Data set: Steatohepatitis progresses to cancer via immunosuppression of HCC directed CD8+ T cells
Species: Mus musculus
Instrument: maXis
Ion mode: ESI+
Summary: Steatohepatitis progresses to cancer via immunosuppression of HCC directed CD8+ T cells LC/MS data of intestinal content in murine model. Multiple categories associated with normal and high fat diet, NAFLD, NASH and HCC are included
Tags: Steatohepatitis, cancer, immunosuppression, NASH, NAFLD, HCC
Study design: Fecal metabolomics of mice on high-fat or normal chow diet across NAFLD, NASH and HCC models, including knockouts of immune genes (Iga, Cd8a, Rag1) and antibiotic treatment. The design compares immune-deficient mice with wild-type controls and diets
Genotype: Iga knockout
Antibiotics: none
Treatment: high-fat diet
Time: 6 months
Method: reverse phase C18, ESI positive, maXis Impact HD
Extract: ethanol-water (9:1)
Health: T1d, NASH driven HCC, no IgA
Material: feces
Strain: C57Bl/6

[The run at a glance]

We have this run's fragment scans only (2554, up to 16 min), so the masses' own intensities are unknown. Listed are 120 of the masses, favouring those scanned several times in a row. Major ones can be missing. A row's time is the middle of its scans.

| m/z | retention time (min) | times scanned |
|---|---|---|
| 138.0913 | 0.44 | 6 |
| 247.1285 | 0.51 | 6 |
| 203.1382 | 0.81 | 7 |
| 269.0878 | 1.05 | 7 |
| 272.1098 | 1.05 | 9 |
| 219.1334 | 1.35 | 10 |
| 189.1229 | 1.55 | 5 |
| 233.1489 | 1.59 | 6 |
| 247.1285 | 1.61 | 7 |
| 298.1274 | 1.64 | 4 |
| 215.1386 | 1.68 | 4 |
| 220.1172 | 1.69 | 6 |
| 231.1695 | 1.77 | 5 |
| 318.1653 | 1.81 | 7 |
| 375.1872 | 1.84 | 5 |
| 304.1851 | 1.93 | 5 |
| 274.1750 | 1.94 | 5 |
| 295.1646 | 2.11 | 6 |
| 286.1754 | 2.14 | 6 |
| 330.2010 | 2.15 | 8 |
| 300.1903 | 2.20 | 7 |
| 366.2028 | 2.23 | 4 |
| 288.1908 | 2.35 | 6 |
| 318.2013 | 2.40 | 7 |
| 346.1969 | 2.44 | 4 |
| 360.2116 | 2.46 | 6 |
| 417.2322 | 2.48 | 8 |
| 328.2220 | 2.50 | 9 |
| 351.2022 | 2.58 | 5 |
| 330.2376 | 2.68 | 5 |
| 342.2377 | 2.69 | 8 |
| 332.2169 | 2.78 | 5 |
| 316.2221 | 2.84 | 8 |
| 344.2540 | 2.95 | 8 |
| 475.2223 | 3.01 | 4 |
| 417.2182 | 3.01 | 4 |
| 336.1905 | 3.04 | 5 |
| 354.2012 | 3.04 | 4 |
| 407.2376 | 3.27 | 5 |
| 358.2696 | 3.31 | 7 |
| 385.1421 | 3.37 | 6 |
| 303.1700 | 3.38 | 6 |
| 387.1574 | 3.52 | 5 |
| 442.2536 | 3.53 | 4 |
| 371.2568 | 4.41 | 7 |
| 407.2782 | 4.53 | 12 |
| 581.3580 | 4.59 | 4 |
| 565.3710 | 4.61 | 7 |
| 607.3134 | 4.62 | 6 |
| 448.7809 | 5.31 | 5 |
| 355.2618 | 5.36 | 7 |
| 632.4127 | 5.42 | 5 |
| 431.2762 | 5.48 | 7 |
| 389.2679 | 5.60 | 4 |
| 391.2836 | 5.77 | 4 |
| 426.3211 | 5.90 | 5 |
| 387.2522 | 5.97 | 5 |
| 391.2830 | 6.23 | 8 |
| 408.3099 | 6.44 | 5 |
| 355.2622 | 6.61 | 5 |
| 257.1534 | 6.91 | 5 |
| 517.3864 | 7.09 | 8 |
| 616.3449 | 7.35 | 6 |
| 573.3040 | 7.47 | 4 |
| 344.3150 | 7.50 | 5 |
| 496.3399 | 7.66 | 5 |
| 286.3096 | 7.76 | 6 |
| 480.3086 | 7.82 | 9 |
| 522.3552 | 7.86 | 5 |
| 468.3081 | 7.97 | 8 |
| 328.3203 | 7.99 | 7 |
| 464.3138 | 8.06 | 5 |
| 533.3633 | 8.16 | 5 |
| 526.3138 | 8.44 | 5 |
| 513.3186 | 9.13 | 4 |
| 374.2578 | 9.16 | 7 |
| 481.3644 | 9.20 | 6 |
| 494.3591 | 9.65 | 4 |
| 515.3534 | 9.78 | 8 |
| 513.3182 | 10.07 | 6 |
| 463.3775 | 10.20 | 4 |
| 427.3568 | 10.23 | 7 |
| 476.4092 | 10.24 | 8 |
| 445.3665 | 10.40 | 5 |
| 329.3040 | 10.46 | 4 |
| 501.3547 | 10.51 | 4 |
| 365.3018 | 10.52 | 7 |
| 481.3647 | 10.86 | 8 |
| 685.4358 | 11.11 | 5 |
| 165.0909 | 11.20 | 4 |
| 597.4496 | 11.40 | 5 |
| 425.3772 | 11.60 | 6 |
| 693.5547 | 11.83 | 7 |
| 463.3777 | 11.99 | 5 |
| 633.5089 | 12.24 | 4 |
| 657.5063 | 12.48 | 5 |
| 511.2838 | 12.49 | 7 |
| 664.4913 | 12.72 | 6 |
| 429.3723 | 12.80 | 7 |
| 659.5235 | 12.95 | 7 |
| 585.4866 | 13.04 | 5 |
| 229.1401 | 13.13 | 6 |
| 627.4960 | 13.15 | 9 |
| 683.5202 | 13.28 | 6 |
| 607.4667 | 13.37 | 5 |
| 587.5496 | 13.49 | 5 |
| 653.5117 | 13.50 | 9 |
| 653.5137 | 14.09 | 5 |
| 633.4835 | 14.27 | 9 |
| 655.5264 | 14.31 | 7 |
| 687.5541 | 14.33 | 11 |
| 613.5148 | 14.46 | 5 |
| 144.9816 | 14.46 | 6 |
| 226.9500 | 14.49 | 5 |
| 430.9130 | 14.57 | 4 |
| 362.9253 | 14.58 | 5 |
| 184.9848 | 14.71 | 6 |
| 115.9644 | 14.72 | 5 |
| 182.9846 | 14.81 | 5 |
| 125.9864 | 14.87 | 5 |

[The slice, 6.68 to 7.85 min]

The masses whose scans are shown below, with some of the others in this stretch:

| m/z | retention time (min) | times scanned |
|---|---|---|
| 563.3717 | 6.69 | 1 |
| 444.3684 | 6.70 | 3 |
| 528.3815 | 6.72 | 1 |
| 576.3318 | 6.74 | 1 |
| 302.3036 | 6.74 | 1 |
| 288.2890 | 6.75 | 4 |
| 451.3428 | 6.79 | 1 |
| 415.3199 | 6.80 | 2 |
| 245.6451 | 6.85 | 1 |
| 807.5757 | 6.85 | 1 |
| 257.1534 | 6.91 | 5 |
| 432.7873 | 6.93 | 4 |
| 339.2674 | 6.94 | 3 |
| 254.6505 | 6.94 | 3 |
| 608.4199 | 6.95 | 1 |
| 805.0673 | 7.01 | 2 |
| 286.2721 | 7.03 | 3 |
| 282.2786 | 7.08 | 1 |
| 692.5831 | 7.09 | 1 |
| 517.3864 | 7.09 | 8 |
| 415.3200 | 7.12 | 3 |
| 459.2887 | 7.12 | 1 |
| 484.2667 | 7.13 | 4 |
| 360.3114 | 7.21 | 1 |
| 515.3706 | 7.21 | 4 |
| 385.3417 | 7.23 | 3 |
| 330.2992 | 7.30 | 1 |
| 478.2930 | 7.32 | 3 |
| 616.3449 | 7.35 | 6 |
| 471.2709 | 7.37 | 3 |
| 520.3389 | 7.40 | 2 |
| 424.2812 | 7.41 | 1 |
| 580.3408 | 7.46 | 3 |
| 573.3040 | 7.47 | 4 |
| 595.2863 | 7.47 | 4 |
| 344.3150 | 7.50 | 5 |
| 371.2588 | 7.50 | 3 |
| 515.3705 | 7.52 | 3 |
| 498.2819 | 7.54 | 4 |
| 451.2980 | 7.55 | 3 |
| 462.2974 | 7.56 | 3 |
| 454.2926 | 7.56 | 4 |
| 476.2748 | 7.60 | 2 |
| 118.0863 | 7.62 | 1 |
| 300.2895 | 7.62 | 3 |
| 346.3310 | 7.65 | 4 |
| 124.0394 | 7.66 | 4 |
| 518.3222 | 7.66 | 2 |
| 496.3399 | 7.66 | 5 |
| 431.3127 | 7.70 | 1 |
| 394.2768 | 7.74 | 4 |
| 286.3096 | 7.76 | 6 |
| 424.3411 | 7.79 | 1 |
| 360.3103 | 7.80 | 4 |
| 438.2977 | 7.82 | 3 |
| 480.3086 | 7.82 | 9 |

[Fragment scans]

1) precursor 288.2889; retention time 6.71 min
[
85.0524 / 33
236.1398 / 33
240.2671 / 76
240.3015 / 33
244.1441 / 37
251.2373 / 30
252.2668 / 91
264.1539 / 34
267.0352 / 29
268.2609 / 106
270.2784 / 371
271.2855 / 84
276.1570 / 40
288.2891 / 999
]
The ion is C17H38NO2+.
Peak formulas, by exact mass: 270.2784 = C17H36NO+ loss of H2O; 288.2891 = C17H38NO2+ precursor

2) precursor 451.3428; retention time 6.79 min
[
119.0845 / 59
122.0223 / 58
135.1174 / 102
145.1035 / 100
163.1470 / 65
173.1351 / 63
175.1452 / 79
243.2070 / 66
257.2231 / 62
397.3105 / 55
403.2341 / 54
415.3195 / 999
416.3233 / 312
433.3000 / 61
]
Ion formula probably C27H47O5+. A better scan would help confirm this.
Peak formulas, by exact mass: 135.1174 = C10H15+; 397.3105 = C27H41O2+ loss of 3 H2O; 415.3195 = C27H43O3+ loss of 2 H2O

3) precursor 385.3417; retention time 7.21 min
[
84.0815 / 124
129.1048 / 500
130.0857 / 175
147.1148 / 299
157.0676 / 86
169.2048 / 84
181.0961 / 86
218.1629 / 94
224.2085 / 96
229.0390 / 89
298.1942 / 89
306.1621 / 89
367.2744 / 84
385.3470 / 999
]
Low-mass fragments fit 84.0815 C5H10N+. Commonly read as 84.0815 (lysine or pipecolate immonium), though other structures fit.

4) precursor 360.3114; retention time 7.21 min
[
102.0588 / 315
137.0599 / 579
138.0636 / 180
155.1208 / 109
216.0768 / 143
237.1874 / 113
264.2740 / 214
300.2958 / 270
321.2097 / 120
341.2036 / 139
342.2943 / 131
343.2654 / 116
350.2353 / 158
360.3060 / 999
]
No annotation.

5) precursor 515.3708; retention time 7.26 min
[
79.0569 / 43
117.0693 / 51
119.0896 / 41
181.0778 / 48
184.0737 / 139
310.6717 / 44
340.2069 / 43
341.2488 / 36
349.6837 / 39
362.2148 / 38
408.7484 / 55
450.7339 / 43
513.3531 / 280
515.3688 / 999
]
Low-mass fragments fit 117.0693 C9H9+.

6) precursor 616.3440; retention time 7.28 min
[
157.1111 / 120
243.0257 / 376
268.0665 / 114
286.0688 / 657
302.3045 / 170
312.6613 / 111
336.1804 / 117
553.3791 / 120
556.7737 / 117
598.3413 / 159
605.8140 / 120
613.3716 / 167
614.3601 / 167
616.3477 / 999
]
The ion is C27H55NO12P+. A better scan would help confirm this.

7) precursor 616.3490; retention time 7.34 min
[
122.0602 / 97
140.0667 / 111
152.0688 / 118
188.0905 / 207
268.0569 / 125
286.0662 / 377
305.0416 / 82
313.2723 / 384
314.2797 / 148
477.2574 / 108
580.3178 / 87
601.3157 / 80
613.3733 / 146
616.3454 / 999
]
Low-mass fragments fit 122.0602 C7H8NO+.

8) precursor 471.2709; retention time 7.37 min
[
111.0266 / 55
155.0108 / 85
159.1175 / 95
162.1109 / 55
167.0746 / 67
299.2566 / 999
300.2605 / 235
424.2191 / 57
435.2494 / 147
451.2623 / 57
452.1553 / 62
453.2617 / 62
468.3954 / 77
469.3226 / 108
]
Probably LPG 15:0, C21H43O9P, as [M+H]+.
Peak formulas, by exact mass: 155.0108 = C3H8O5P+; 159.1175 = C12H15+; 299.2566 = C18H35O3+; 435.2494 = C21H40O7P+ loss of 2 H2O; 453.2617 = C21H42O8P+ loss of H2O

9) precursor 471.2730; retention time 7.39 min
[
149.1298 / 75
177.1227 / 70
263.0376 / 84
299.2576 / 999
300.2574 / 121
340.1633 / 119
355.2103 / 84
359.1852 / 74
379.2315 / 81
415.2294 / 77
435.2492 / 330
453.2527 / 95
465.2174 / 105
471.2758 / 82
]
Tentatively the lipid LPG 15:0 (C21H43O9P, [M+H]+). A better scan would help confirm this.
Peak formulas, by exact mass: 299.2576 = C18H35O3+; 355.2103 = C19H31O6+; 435.2492 = C21H40O7P+ loss of 2 H2O; 471.2758 = C21H44O9P+ precursor

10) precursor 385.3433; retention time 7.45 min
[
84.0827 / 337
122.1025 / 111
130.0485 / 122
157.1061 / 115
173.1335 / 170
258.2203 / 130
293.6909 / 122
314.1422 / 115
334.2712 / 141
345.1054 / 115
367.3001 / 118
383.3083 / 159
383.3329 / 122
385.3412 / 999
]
The ion is C22H45N2O3+. A better scan would help confirm this. Much of the strong signal is not assigned to this ion.

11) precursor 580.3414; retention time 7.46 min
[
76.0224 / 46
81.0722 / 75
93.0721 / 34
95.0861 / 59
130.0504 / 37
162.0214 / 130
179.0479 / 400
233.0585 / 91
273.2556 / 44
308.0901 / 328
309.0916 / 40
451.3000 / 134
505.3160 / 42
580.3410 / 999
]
Tentatively CC(C)=CCCC(C)=CCCC(C)=CCCC(C)=CCSCC(NC(=O)CCC(N)C(=O)O)C(=O)NCC(=O)O or a related isomer (C30H49N3O6S, [M+H]+).
Peak formulas, by exact mass: 76.0224 = C2H6NS+; 95.0861 = C7H11+; 130.0504 = C5H8NO3+; 162.0214 = C5H8NO3S+; 179.0479 = C5H11N2O3S+; 451.3000 = C25H43N2O3S+; 580.3410 = C30H50N3O6S+ precursor

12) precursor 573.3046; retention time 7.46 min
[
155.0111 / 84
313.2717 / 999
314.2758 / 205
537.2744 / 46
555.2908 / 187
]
Ion formula probably C25H50O12P+. A better scan would help confirm this.

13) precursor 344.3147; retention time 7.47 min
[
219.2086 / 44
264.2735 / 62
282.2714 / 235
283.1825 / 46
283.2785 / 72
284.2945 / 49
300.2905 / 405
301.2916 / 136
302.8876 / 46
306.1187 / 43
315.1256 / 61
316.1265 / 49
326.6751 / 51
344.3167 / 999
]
Ion formula probably C20H42NO3+.

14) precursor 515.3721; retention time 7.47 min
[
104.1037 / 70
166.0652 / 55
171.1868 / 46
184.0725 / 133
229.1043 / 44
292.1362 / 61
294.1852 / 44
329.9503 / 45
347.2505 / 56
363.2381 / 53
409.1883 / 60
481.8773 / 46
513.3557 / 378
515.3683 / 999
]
Not annotated.

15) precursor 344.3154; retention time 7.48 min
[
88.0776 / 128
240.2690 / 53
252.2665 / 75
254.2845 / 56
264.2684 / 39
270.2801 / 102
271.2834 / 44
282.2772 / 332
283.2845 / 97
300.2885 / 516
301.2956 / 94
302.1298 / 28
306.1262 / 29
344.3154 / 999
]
The ion is C20H42NO3+. A better scan would help confirm this.
Peak formulas, by exact mass: 240.2690 = C16H34N+; 254.2845 = C17H36N+ loss of C3H6O3; 264.2684 = C18H34N+; 270.2801 = C17H36NO+ loss of C3H6O2; 300.2885 = C18H38NO2+ loss of C2H4O; 344.3154 = C20H42NO3+ precursor

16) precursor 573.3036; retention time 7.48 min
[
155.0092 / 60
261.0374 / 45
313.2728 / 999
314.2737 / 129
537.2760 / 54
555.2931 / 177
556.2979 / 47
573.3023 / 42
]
Probably LPI 16:0, C25H49O12P, as [M+H]+.
Peak formulas, by exact mass: 261.0374 = C6H14O9P+; 313.2728 = C19H37O3+; 555.2931 = C25H48O11P+ loss of H2O; 573.3023 = C25H50O12P+ precursor

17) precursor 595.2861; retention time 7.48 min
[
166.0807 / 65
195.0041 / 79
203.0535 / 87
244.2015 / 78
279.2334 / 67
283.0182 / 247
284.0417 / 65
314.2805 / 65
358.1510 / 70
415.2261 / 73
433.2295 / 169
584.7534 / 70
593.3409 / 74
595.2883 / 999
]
Comes out with scan 16, and the two masses fit one molecule, C25H49O12P, as [M+H]+ there and [M+Na]+ here. Going by this scan only: Losses from the precursor: C6H12O6 to 415.2261.

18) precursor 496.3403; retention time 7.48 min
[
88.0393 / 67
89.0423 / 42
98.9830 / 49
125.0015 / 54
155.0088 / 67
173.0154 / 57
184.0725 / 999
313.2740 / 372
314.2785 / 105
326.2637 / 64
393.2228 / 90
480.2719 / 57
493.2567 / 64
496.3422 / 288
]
Ion formula probably C24H51NO7P+. A better scan would help confirm this.
Peak formulas, by exact mass: 88.0393 = C3H6NO2+; 184.0725 = C5H15NO4P+; 313.2740 = C19H37O3+; 496.3422 = C24H51NO7P+ precursor

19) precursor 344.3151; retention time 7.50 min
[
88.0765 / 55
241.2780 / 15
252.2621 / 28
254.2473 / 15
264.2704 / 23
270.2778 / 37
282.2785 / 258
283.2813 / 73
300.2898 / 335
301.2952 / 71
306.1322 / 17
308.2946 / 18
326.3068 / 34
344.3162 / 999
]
Likely formula C20H41NO3 ([M+H]+, ion C20H42NO3+).
Candidates for C20H41NO3 [M+H]+, with the chance of each: 4-(hydroxymethyl)-2-methyl-6-tetradecyl-1,3-oxazinan-5-ol, CCCCCCCCCCCCCCC1OC(C)NC(CO)C1O: 0.10; other: 0.90
Peak formulas, by exact mass: 88.0765 = C4H10NO+; 254.2473 = C16H32NO+ loss of C4H10O2; 270.2778 = C17H36NO+ loss of C3H6O2; 282.2785 = C18H36NO+ loss of C2H6O2; 300.2898 = C18H38NO2+ loss of C2H4O; 308.2946 = C20H38NO+ loss of 2 H2O; 326.3068 = C20H40NO2+ loss of H2O; 344.3162 = C20H42NO3+ precursor

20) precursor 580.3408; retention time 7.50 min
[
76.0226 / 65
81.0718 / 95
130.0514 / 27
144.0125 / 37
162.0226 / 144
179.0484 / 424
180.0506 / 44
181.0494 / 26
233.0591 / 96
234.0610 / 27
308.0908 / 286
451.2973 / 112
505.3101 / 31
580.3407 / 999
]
Tentatively CC(C)=CCCC(C)=CCCC(C)=CCCC(C)=CCSCC(NC(=O)CCC(N)C(=O)O)C(=O)NCC(=O)O or a related isomer (C30H49N3O6S, [M+H]+). Class: Carboxylic acids and derivatives.
Peak formulas, by exact mass: 162.0226 = C5H8NO3S+; 181.0494 = C9H9O4+; 505.3101 = C28H45N2O4S+ loss of C2H5NO2; 580.3407 = C30H50N3O6S+ precursor

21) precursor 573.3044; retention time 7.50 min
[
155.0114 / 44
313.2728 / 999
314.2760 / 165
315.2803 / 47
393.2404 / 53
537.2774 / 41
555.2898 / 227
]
Tentatively the lipid LPI 16:0 (C25H49O12P, [M+H]+).
Peak formulas, by exact mass: 313.2728 = C19H37O3+; 393.2404 = C19H38O6P+; 555.2898 = C25H48O11P+ loss of H2O

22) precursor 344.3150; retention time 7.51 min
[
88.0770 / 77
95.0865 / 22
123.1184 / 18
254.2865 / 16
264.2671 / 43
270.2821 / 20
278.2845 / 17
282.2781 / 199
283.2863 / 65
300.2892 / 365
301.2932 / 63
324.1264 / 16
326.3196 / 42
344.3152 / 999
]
The ion is C20H42NO3+. A better scan would help confirm this.
Peak formulas, by exact mass: 95.0865 = C7H11+; 264.2671 = C18H34N+; 278.2845 = C19H36N+; 282.2781 = C18H36NO+ loss of C2H6O2; 300.2892 = C18H38NO2+ loss of C2H4O; 344.3152 = C20H42NO3+ precursor

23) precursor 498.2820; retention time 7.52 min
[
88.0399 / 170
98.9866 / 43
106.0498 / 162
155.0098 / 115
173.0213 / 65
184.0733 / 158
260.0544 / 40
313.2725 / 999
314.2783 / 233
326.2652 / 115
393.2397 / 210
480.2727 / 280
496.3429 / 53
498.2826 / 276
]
Tentatively the lipid LPS 16:0 (C22H44NO9P, [M+H]+).
Peak formulas, by exact mass: 88.0399 = C3H6NO2+; 106.0498 = C3H8NO3+; 155.0098 = C3H8O5P+; 173.0213 = C3H10O6P+; 184.0733 = C5H15NO4P+; 313.2725 = C19H37O3+; 393.2397 = C19H38O6P+; 480.2727 = C22H43NO8P+ loss of H2O; 498.2826 = C22H45NO9P+ precursor

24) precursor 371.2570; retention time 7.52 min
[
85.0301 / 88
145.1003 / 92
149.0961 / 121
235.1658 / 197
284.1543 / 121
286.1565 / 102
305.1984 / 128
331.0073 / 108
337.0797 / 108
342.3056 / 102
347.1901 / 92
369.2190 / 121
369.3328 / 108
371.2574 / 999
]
Ion formula probably C24H35O3+.

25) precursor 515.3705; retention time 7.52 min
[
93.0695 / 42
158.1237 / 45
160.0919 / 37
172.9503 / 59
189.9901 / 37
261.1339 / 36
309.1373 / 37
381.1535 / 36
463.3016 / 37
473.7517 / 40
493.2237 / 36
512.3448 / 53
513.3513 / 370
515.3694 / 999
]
Low-mass fragments fit 93.0695 C7H9+.

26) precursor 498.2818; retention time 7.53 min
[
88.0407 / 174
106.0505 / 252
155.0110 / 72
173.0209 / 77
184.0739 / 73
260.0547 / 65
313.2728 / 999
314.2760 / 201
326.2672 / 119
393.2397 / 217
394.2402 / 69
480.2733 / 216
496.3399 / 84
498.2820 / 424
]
Tentatively the lipid LPS 16:0 (C22H44NO9P, [M+H]+).
Peak formulas, by exact mass: 106.0505 = C3H8NO3+; 155.0110 = C3H8O5P+; 173.0209 = C3H10O6P+; 184.0739 = C5H15NO4P+; 313.2728 = C19H37O3+; 326.2672 = C19H36NO3+; 393.2397 = C19H38O6P+; 480.2733 = C22H43NO8P+ loss of H2O; 498.2820 = C22H45NO9P+ precursor

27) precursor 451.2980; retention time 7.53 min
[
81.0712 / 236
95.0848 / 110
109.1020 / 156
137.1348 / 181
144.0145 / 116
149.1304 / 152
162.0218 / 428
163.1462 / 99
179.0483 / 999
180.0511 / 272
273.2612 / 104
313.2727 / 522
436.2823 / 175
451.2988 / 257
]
Low-mass fragments fit 109.1020 C8H13+, 95.0848 C7H11+.

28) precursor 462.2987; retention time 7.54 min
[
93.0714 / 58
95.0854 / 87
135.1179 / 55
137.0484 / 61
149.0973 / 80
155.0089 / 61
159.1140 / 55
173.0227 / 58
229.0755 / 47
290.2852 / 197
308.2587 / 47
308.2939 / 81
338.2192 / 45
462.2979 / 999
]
Ion formula probably C23H45NO6P+. A better scan would help confirm this.

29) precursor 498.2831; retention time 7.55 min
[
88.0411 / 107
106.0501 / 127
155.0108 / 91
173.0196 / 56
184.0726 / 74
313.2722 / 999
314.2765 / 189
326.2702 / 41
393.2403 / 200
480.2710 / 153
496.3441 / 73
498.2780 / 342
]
Tentatively the lipid LPS 16:0 (C22H44NO9P, [M+H]+).
Peak formulas, by exact mass: 106.0501 = C3H8NO3+; 155.0108 = C3H8O5P+; 184.0726 = C5H15NO4P+; 313.2722 = C19H37O3+; 326.2702 = C19H36NO3+; 393.2403 = C19H38O6P+; 480.2710 = C22H43NO8P+ loss of H2O; 498.2780 = C22H45NO9P+ precursor

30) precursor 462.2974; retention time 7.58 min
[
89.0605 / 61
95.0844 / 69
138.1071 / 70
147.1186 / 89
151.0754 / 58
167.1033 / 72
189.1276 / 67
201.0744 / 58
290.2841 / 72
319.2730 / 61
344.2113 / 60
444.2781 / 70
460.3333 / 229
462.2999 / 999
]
Ion formula probably C23H45NO6P+. A better scan would help confirm this.

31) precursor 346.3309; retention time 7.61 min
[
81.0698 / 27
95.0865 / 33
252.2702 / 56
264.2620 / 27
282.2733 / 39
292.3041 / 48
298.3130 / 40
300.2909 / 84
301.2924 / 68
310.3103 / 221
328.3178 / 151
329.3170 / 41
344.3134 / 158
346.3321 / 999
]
Ion formula probably C20H44NO3+. A better scan would help confirm this.

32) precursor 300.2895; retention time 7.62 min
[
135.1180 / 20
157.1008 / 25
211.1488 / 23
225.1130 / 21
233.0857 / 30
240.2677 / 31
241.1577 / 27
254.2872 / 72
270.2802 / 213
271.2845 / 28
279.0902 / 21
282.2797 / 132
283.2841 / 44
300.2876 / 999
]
Losses from the precursor: H2O to 282.2797, CH2O to 270.2802.

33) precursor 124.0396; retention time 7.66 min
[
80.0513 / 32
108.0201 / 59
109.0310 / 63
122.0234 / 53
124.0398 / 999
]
Ion formula probably C6H6NO2+. A better scan would help confirm this.

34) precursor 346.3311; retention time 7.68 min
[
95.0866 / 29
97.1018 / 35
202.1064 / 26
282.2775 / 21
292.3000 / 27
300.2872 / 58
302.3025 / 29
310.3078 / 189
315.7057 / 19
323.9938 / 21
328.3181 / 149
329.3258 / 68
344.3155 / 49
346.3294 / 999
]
Ion formula probably C20H44NO3+.

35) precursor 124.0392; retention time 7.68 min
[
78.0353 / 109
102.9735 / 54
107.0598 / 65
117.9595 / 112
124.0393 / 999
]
Ion formula probably C6H6NO2+.

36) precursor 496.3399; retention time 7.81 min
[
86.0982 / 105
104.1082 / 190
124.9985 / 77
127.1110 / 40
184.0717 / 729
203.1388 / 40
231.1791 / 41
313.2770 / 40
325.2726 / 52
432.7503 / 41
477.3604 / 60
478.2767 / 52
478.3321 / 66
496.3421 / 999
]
The ion is C24H51NO7P+.

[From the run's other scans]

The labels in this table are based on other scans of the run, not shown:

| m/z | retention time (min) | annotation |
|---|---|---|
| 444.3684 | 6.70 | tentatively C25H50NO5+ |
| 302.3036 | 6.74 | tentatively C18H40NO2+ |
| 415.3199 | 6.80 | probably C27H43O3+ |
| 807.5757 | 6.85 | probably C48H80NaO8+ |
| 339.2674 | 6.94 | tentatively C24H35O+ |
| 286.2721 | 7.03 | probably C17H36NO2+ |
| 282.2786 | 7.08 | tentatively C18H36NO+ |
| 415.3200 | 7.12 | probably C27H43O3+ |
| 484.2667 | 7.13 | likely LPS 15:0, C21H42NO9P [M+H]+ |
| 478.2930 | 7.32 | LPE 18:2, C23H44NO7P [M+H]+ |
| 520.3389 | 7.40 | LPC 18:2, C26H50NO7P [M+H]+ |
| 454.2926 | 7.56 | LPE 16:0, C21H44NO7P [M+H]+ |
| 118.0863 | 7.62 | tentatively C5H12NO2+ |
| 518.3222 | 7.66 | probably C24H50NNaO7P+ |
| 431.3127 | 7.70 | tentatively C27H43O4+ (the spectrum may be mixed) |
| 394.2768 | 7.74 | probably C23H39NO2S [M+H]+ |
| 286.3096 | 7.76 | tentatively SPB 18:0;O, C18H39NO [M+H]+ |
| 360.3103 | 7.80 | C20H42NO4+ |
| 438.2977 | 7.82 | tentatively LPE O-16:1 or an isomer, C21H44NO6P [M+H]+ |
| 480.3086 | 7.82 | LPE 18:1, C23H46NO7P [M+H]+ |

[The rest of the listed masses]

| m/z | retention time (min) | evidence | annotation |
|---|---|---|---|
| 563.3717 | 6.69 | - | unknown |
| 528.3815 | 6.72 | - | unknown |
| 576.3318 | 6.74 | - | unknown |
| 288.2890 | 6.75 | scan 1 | C17H38NO2+ |
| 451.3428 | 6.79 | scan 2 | tentatively C27H47O5+ |
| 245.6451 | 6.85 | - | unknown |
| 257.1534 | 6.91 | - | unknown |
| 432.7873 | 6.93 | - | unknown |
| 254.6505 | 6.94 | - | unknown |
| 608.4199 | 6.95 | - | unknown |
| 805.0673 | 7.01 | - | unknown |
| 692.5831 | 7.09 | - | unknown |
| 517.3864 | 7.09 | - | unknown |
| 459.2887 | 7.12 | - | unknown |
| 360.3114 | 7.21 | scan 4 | unknown |
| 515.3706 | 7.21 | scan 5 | unknown |
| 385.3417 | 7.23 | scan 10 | probably C22H45N2O3+ (the spectrum may be mixed) |
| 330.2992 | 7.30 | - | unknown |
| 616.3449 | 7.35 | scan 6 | probably C27H55NO12P+ |
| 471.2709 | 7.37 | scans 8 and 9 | likely LPG 15:0, C21H43O9P [M+H]+ |
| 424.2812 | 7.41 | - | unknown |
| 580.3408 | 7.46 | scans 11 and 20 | tentatively CC(C)=CCCC(C)=CCCC(C)=CCCC(C)=CCSCC(NC(=O)CCC(N)C(=O)O)C(=O)NCC(=O)O or an isomer, C30H49N3O6S [M+H]+ |
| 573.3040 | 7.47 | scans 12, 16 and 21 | likely LPI 16:0, C25H49O12P [M+H]+ |
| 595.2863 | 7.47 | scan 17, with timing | probably [M+Na]+ of the molecule that gives 573.3040 (likely LPI 16:0) |
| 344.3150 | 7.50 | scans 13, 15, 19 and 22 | probably C20H41NO3 [M+H]+ |
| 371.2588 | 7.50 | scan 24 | tentatively C24H35O3+ |
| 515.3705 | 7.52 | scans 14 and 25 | unknown |
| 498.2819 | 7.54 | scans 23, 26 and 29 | tentatively LPS 16:0, C22H44NO9P [M+H]+ |
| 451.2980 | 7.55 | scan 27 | unknown |
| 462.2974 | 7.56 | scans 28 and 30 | tentatively C23H45NO6P+ |
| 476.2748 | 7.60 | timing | probably [M+Na]+ of the molecule that gives 454.2926 (LPE 16:0) |
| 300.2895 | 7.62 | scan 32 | unknown |
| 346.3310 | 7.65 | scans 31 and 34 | tentatively C20H44NO3+ |
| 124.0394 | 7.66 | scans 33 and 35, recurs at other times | tentatively C6H6NO2+ (perhaps background, or a peak's tail) |
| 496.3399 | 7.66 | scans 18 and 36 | tentatively C24H51NO7P+ |
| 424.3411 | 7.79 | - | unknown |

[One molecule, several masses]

- At 7.47 min, 2 masses probably come from one molecule, likely LPI 16:0 (C25H49O12P): 573.3040 [M+H]+ and 595.2863 [M+Na]+.
- At 7.56 min, 2 masses probably come from one molecule, LPE 16:0 (C21H44NO7P): 454.2926 [M+H]+ and 476.2748 [M+Na]+.